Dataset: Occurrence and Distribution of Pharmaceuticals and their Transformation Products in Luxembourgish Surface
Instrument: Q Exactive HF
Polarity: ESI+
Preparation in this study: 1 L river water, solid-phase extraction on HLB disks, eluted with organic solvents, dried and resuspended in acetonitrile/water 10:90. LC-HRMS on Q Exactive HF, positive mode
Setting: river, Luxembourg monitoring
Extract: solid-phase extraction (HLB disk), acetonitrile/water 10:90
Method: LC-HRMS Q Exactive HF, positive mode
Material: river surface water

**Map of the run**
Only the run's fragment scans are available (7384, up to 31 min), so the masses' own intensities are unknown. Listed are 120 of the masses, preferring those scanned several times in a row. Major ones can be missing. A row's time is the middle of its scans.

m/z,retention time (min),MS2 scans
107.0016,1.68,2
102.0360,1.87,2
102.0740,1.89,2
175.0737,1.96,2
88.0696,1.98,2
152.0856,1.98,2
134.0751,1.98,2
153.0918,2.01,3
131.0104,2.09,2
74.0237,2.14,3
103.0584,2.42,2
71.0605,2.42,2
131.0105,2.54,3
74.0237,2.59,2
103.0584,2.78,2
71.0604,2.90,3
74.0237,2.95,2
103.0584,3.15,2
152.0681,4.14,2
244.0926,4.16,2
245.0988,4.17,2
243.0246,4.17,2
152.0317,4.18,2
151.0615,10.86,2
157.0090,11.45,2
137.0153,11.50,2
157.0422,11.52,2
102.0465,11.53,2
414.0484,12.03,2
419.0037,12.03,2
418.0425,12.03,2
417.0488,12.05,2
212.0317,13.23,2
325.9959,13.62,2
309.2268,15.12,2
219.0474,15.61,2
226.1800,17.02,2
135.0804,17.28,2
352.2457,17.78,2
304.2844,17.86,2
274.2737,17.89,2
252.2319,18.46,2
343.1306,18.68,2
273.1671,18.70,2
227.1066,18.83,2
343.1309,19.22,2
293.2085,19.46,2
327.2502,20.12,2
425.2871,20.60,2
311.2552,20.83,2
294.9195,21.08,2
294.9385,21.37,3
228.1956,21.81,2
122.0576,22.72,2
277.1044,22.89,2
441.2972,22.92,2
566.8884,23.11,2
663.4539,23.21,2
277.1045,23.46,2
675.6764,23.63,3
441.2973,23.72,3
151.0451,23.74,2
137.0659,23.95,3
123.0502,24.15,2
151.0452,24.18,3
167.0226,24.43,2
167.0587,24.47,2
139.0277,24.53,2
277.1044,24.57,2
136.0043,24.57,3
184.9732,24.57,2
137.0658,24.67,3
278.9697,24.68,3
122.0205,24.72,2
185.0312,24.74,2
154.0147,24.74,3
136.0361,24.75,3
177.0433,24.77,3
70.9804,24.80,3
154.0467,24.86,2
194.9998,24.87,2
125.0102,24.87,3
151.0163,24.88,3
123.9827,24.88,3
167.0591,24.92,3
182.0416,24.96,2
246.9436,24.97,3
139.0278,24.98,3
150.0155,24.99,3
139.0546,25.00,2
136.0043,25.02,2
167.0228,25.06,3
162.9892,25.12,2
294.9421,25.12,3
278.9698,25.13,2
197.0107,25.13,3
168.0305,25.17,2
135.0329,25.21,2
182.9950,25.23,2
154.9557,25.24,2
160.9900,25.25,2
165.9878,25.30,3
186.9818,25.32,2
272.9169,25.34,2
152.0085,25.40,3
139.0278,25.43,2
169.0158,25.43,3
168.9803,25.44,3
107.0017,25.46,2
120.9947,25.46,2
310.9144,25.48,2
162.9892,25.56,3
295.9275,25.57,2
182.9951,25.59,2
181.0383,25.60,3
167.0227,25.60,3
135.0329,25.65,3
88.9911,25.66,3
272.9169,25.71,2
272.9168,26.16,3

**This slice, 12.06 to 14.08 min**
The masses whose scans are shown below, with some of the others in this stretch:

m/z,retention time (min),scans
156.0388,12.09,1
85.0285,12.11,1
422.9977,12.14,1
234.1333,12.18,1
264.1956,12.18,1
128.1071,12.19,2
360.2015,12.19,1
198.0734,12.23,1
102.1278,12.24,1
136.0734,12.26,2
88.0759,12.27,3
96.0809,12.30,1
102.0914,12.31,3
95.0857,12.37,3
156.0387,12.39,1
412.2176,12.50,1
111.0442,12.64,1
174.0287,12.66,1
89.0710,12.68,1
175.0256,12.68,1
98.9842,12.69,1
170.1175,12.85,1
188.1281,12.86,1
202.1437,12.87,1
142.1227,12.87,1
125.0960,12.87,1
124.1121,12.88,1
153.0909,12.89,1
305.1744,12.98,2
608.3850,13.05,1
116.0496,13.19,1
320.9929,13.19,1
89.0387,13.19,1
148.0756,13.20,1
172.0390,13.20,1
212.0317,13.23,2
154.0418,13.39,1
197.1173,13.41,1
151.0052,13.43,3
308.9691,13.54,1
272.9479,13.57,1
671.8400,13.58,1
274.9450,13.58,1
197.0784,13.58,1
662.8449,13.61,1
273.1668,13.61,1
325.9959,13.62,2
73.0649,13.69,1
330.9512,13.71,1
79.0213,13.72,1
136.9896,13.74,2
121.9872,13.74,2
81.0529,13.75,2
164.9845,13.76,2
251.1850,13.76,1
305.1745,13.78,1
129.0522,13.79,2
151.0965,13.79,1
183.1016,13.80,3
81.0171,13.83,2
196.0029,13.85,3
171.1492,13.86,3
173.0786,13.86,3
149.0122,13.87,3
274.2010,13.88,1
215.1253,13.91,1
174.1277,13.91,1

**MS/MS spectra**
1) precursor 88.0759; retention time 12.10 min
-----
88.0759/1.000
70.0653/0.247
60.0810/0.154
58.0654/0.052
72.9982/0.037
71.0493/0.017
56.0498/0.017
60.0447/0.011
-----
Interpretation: C4H10NO+; most likely C4H9NO as [M+H]+. No structure assigned.
Peak formulas, by exact mass: 88.0759 C4H10NO+ (precursor); 71.0493 C4H7O+ (loss of NH3); 70.0653 C4H8N+ (loss of H2O); 60.0810 C3H10N+ (loss of CO); 60.0447 C2H6NO+ (loss of C2H4); 58.0654 C3H8N+ (loss of CH2O); 56.0498 C3H6N+ (loss of CH4O)
Structure candidates for C4H9NO [M+H]+, most likely first: 2-methylazetidin-2-ol, CC1(O)CCN1: 0.04; 3-aminobut-3-en-2-ol, C=C(N)C(C)O: 0.04; 1-imino-2-methylpropan-2-ol, CC(C)(O)C=N: 0.03; something else: 0.89

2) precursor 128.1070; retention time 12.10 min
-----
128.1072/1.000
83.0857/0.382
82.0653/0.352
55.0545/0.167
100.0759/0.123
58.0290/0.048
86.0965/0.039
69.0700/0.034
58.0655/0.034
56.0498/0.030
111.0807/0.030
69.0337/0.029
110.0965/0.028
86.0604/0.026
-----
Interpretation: Composition C7H14NO+; not identified further.
Peak formulas, by exact mass: 128.1072 C7H14NO+ (precursor); 111.0807 C7H11O+ (loss of NH3); 110.0965 C7H12N+ (loss of H2O); 100.0759 C5H10NO+ (loss of C2H4); 86.0965 C5H12N+ (loss of C2H2O); 86.0604 C4H8NO+ (loss of C3H6); 83.0857 C6H11+ (loss of CH3NO); 82.0653 C5H8N+ (loss of C2H6O); 69.0700 C5H9+ (loss of C2H5NO); 69.0337 C4H5O+ (loss of C3H9N); 58.0655 C3H8N+ (loss of C4H6O); 58.0290 C2H4NO+ (loss of C5H10); 56.0498 C3H6N+ (loss of C4H8O); 55.0545 C4H7+ (loss of C3H7NO)

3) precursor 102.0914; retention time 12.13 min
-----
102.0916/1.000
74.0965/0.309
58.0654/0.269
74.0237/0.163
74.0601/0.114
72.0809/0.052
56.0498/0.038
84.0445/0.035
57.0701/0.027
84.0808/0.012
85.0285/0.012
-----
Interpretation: Composition C5H12NO+; not identified further.
Peak formulas, by exact mass: 102.0916 C5H12NO+ (precursor); 74.0965 C4H12N+ (loss of CO); 74.0601 C3H8NO+ (loss of C2H4); 72.0809 C4H10N+ (loss of CH2O); 58.0654 C3H8N+ (loss of C2H4O); 57.0701 C4H9+ (loss of CH3NO); 56.0498 C3H6N+ (loss of C2H6O)

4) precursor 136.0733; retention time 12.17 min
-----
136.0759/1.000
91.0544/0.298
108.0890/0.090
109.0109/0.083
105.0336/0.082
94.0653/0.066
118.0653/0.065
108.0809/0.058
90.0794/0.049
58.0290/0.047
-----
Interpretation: Composition C8H10NO+; not identified further.
Peak formulas, by exact mass: 136.0759 C8H10NO+ (precursor); 118.0653 C8H8N+ (loss of H2O); 108.0809 C7H10N+ (loss of CO); 105.0336 C7H5O+ (loss of CH5N); 94.0653 C6H8N+ (loss of C2H2O); 91.0544 C7H7+ (loss of CH3NO); 58.0290 C2H4NO+ (loss of C6H6)

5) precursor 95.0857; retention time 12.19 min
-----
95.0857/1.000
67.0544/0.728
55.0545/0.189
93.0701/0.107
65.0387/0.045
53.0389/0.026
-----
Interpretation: Composition C7H11+; not identified further.
Peak formulas, by exact mass: 95.0857 C7H11+ (precursor); 67.0544 C5H7+ (loss of C2H4); 65.0387 C5H5+ (loss of C2H6); 55.0545 C4H7+ (loss of C3H4)
Structure candidates for C7H12O [M+H-H2O]+, most likely first: 2E,4Z-Heptadien-1-ol, CCC=CC=CCO: 0.11; something else: 0.89

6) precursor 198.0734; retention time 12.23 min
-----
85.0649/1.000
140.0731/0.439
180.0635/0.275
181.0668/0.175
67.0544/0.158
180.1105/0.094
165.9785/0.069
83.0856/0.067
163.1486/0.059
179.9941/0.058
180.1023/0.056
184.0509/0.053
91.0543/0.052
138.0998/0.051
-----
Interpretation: Tentative composition C7H13NNaO4+.
Peak formulas, by exact mass: 180.0635 C7H11NNaO3+ (loss of H2O); 91.0543 C7H7+; 85.0649 C5H9O+; 83.0856 C6H11+; 67.0544 C5H7+

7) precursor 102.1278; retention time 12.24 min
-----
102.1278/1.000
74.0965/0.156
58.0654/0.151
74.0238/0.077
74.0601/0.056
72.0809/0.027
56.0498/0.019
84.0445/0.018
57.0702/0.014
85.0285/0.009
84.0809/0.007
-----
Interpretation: C6H16N+; most likely C6H15N as [M+H]+. No structure assigned. Likely class: Organonitrogen compounds.
Peak formulas, by exact mass: 102.1278 C6H16N+ (precursor); 74.0965 C4H12N+ (loss of C2H4); 72.0809 C4H10N+ (loss of C2H6); 58.0654 C3H8N+ (loss of C3H8); 57.0702 C4H9+ (loss of C2H7N)
Structure candidates for C6H15N [M+H]+, most likely first: Triethylamine, CCN(CC)CC: 0.57; hexylamine, CCCCCCN: 0.04; something else: 0.39

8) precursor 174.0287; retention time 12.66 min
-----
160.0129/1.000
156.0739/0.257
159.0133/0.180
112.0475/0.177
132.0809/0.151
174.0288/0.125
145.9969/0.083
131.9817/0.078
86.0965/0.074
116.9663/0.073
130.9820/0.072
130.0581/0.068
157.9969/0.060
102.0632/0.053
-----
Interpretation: No confident formula. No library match.

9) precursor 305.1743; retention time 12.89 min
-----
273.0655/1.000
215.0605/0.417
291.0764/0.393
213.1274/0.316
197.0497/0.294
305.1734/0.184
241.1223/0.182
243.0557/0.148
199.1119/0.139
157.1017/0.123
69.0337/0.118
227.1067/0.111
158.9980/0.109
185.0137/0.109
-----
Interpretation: Composition C18H25O4+; not identified further. This scan alone may not settle the call. Much of the strong signal is not assigned to this ion.

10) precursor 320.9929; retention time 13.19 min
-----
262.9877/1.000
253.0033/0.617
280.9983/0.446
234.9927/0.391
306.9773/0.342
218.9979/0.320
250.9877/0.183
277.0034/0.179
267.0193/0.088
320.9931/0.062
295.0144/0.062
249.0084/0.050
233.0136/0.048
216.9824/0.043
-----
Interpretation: Precursor loses CO2 to 277.0034, C3H2O3 to 234.9927. Ranked ion formulas (unconfirmed): C12H11Cl2O6+ 0.15. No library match.

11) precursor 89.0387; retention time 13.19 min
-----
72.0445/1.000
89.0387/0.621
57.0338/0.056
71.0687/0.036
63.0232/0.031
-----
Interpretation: Tentative composition C7H5+. Possibly formed in the source.

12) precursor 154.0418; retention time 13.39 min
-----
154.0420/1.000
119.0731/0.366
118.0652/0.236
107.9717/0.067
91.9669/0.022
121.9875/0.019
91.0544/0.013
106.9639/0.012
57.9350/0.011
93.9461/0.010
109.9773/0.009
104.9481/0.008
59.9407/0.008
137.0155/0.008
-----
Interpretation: Tentative composition C8H9ClN+. This spectrum alone may not be enough to confirm it.
Peak formulas, by exact mass: 154.0420 C8H9ClN+ (precursor); 119.0731 C8H9N+•; 118.0652 C8H8N+ (loss of HCl)
Structure candidates for C8H8ClN [M+H]+, most likely first: 5-chloro-2,3-dihydro-1H-indole, Clc1ccc2c(c1)CCN2: 0.09; 4-chloro-2,3-dihydro-1H-indole, Clc1cccc2c1CCN2: 0.06; 7-chloro-2,3-dihydro-1H-indole, Clc1cccc2c1NCC2: 0.05; something else: 0.80

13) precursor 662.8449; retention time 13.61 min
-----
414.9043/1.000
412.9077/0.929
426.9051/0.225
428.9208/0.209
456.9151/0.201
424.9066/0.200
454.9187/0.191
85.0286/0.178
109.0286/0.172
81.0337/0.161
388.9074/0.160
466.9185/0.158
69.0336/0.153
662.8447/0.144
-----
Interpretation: Small ions: 85.0286 C4H5O2+. No confident formula. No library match.

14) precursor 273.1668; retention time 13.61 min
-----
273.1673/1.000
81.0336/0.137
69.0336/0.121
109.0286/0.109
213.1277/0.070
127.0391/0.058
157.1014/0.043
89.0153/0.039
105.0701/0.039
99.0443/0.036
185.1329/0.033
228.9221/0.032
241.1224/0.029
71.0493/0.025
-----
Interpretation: Tentative composition C12H26NaO5+. This ion alone may not settle the call.

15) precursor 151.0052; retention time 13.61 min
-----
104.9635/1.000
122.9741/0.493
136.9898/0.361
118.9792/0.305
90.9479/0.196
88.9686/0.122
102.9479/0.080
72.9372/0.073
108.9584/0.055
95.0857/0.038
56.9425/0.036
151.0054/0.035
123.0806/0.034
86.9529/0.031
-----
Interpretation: Reads as inorganic or metal-containing ion.

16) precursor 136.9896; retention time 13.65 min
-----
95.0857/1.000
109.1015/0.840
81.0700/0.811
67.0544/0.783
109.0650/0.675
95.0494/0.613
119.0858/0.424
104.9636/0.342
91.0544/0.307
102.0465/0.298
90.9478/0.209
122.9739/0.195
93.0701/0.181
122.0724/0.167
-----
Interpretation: Reads as iron adduct ion (FeC2H9O3+). This scan alone may not settle the call.

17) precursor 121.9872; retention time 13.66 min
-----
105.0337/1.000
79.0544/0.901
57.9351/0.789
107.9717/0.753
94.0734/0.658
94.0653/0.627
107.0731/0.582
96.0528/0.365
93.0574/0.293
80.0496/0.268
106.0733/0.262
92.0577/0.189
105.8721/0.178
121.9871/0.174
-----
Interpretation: No confident formula. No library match.

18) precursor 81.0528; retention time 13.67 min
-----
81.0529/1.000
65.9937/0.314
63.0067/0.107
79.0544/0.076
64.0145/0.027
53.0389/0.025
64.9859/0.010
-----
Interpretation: Tentative composition C5H6N+. The selected precursor is its M+1 isotope peak.

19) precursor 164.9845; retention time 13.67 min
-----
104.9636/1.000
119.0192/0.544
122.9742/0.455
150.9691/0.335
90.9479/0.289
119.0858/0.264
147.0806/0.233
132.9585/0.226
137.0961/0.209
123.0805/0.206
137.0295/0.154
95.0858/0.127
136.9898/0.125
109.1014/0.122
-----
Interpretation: Reads as iron adduct ion (FeC3H9O4+). This scan alone may not settle the call.

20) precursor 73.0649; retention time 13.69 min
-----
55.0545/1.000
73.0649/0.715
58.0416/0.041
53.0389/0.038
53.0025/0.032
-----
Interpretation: C4H9O+; most likely C4H8O as [M+H]+. No structure assigned.
Peak formulas, by exact mass: 73.0649 C4H9O+ (precursor); 55.0545 C4H7+ (loss of H2O)
Structure candidates for C4H8O [M+H]+, most likely first: Butanone, CCC(C)=O: 0.47; 2-methylpropanal, CC(C)C=O: 0.11; something else: 0.42

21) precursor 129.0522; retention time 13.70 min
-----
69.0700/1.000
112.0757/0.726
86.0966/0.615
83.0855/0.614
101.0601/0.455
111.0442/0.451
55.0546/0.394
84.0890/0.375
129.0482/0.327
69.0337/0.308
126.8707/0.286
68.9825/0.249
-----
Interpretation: No confident formula. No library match.

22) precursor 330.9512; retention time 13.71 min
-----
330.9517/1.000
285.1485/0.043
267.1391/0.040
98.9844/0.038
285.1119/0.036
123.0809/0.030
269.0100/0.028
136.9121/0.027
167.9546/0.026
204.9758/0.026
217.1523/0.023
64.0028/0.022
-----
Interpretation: Tentative composition C8H11Cl3NaO6+. This ion alone may not settle the call.

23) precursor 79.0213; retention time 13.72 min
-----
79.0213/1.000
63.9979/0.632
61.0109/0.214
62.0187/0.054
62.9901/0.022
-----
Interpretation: Dimethyl sulfoxide, C[S+](C)[O-]; C2H6OS, [M+H]+. No standard was run.
Peak formulas, by exact mass: 79.0213 C2H7OS+ (precursor); 61.0109 C2H5S+ (loss of H2O)
Structure candidates for C2H6OS [M+H]+, most likely first: Dimethyl sulfoxide, C[S+](C)[O-]: 0.90; something else: 0.10

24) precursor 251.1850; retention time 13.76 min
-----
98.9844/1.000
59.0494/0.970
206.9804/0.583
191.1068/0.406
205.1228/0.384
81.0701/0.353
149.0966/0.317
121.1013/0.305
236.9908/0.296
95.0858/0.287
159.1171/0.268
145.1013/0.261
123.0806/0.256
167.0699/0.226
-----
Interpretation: Tentative composition C12H27O5+. This scan alone may not settle the call.

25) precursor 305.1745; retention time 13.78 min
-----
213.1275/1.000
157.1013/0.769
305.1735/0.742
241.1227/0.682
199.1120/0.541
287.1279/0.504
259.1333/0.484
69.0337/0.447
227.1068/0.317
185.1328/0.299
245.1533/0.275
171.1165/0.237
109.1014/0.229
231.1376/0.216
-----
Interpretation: C18H25O4+; most likely C18H24O4 as [M+H]+. No structure assigned.
Peak formulas, by exact mass: 305.1735 C18H25O4+ (precursor); 259.1333 C16H19O3+ (loss of C2H6O); 245.1533 C16H21O2+ (loss of C2H4O2); 241.1227 C16H17O2+; 231.1376 C15H19O2+ (loss of C3H6O2); 227.1068 C15H15O2+; 213.1275 C15H17O+ (loss of C3H8O3); 199.1120 C14H15O+; 185.1328 C14H17+; 171.1165 C13H15+; 157.1013 C12H13+; 109.1014 C8H13+; 69.0337 C4H5O+

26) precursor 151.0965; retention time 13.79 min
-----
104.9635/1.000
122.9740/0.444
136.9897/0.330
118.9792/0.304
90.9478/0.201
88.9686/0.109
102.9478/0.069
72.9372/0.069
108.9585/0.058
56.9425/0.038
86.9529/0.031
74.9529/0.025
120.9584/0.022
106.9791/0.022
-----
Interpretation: C6H15O4+; most likely C6H14O4 as [M+H]+. No structure assigned. Much of the strong signal is not assigned to this ion.

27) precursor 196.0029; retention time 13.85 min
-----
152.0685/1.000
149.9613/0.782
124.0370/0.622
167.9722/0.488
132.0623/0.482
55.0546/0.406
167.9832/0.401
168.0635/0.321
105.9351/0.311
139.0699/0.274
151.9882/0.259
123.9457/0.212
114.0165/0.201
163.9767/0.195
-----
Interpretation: Reads as iron adduct ion (FeC4H12O5+).

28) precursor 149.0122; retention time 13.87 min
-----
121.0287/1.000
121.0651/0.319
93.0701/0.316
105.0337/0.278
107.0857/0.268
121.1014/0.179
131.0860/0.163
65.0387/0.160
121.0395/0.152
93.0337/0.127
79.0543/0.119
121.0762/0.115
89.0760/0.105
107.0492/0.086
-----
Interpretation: No confident formula. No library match.

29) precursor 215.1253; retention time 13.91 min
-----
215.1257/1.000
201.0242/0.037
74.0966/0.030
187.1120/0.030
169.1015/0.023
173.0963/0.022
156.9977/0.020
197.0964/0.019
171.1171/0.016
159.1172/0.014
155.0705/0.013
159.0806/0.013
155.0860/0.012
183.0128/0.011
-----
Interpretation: Small ions: 74.0966 C4H12N+. No confident formula. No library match.

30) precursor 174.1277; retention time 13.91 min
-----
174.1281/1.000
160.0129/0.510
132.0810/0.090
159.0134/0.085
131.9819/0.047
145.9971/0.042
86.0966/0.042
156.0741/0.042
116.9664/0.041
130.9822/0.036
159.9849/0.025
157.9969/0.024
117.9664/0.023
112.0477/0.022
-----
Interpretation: Composition C12H16N+; not identified further. This scan alone may not settle the call.

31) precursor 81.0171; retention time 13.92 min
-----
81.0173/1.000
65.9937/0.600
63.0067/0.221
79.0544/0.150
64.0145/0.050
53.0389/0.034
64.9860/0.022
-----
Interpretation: Precursor loses H2O to 63.0067. No confident formula. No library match.

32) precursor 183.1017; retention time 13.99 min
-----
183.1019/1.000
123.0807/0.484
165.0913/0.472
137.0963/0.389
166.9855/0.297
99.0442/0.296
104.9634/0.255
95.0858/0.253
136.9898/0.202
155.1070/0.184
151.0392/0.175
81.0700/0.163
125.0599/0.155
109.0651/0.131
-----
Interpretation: C10H15O3+; most likely C10H14O3 as [M+H]+. No structure assigned.
Peak formulas, by exact mass: 183.1019 C10H15O3+ (precursor); 165.0913 C10H13O2+ (loss of H2O); 155.1070 C9H15O2+ (loss of CO); 137.0963 C9H13O+ (loss of CH2O2); 125.0599 C7H9O2+ (loss of C3H6O); 123.0807 C8H11O+ (loss of C2H4O2); 109.0651 C7H9O+ (loss of C3H6O2); 99.0442 C5H7O2+ (loss of C5H8O); 95.0858 C7H11+ (loss of C3H4O3); 81.0700 C6H9+

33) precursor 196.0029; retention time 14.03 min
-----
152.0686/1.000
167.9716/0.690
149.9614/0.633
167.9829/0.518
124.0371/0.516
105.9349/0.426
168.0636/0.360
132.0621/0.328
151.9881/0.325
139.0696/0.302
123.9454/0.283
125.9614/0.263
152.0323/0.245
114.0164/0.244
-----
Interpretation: Reads as iron adduct ion (FeC4H12O5+).

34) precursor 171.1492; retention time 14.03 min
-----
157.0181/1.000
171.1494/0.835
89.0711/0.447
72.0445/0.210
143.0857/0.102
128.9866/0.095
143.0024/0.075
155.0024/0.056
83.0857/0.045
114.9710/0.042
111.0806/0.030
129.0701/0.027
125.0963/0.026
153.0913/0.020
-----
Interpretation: Tentative composition C9H19N2O+.

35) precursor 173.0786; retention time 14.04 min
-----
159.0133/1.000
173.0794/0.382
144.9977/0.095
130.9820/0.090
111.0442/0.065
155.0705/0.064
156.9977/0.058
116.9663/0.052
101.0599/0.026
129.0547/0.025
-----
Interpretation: Tentative composition C6H14NaO4+. This ion alone may not settle the call. Much of the strong signal is not assigned to this ion.

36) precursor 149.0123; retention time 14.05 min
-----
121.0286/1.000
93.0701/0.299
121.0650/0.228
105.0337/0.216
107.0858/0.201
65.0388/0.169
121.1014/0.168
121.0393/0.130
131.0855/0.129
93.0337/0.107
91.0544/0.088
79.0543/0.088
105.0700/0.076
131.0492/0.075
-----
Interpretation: No confident formula. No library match.

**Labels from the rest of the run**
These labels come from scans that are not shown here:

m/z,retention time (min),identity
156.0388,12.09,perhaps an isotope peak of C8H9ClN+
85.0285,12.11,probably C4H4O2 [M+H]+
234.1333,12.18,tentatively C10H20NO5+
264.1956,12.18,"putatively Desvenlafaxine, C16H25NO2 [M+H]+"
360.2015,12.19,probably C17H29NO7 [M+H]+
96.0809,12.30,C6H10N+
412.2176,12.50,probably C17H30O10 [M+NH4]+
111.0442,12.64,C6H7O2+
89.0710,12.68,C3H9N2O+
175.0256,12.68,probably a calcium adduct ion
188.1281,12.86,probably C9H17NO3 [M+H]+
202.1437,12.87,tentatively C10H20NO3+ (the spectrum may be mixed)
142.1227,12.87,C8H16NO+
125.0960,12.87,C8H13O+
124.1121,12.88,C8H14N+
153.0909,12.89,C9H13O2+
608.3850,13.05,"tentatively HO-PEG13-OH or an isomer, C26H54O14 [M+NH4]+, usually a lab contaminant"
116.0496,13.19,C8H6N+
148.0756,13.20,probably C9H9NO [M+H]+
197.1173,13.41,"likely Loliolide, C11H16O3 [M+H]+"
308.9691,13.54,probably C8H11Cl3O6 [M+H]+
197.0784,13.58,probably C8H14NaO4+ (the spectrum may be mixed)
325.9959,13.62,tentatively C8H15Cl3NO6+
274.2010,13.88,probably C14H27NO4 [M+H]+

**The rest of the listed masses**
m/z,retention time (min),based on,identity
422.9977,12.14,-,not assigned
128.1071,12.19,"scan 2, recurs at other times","C7H14NO+ (perhaps background, or a peak's tail)"
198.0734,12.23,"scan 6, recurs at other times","tentatively C7H13NNaO4+ (perhaps background, or a peak's tail)"
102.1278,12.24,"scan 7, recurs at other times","probably C6H15N [M+H]+ (perhaps background, or a peak's tail)"
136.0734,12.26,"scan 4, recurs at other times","C8H10NO+ (perhaps background, or a peak's tail)"
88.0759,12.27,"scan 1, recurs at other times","probably C4H9NO [M+H]+ (perhaps background, or a peak's tail)"
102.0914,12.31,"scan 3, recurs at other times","C5H12NO+ (perhaps background, or a peak's tail)"
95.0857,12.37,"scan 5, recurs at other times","C7H11+ (perhaps background, or a peak's tail)"
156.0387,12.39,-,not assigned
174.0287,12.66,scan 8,not assigned
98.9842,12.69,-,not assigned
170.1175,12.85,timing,probably [M+H-H2O]+ of the molecule that gives 188.1281 (C9H17NO3)
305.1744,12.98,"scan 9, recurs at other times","probably C18H25O4+ (the spectrum may be mixed) (perhaps background, or a peak's tail)"
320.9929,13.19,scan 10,not assigned
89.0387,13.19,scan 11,tentatively C7H5+
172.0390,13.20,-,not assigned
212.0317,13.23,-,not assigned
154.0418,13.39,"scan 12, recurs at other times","tentatively C8H9ClN+ (perhaps background, or a peak's tail)"
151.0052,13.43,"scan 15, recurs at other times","probably an inorganic or metal-containing ion (perhaps background, or a peak's tail)"
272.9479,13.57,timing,probably [M+H-2H2O]+ of the molecule that gives 308.9691 (C8H11Cl3O6)
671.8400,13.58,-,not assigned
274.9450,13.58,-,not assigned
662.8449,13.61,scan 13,not assigned
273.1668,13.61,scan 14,tentatively C12H26NaO5+
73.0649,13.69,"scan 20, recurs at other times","probably C4H8O [M+H]+ (perhaps background, or a peak's tail)"
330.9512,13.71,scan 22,tentatively C8H11Cl3NaO6+
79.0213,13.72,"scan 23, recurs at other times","Dimethyl sulfoxide, C2H6OS [M+H]+, usually a lab contaminant (perhaps background, or a peak's tail)"
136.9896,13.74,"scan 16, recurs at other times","probably an iron adduct ion (perhaps background, or a peak's tail)"
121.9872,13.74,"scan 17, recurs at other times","not assigned (perhaps background, or a peak's tail)"
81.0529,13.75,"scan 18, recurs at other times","perhaps an isotope peak of C5H6N+ (perhaps background, or a peak's tail)"
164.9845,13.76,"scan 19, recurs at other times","probably an iron adduct ion (perhaps background, or a peak's tail)"
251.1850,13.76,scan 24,tentatively C12H27O5+
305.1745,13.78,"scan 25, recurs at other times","probably C18H24O4 [M+H]+ (perhaps background, or a peak's tail)"
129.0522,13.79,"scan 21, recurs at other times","not assigned (perhaps background, or a peak's tail)"
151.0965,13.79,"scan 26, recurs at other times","probably C6H14O4 [M+H]+ (the spectrum may be mixed) (perhaps background, or a peak's tail)"
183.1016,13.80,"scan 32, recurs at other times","probably C10H14O3 [M+H]+ (perhaps background, or a peak's tail)"
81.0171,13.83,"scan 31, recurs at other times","not assigned (perhaps background, or a peak's tail)"
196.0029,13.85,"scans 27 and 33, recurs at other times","probably an iron adduct ion (perhaps background, or a peak's tail)"
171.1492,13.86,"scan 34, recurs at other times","tentatively C9H19N2O+ (perhaps background, or a peak's tail)"
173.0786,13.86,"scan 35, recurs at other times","tentatively C6H14NaO4+ (the spectrum may be mixed) (perhaps background, or a peak's tail)"
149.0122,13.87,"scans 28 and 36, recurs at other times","not assigned (perhaps background, or a peak's tail)"
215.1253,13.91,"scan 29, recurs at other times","not assigned (perhaps background, or a peak's tail)"
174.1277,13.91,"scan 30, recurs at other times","probably C12H16N+ (perhaps background, or a peak's tail)"

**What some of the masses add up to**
- At 12.86 min, 2 masses probably come from one molecule, C9H17NO3: 188.1281 [M+H]+ and 170.1175 [M+H-H2O]+.
- At 13.54 min, 2 masses probably come from one molecule, C8H11Cl3O6: 308.9691 [M+H]+ and 272.9479 [M+H-2H2O]+.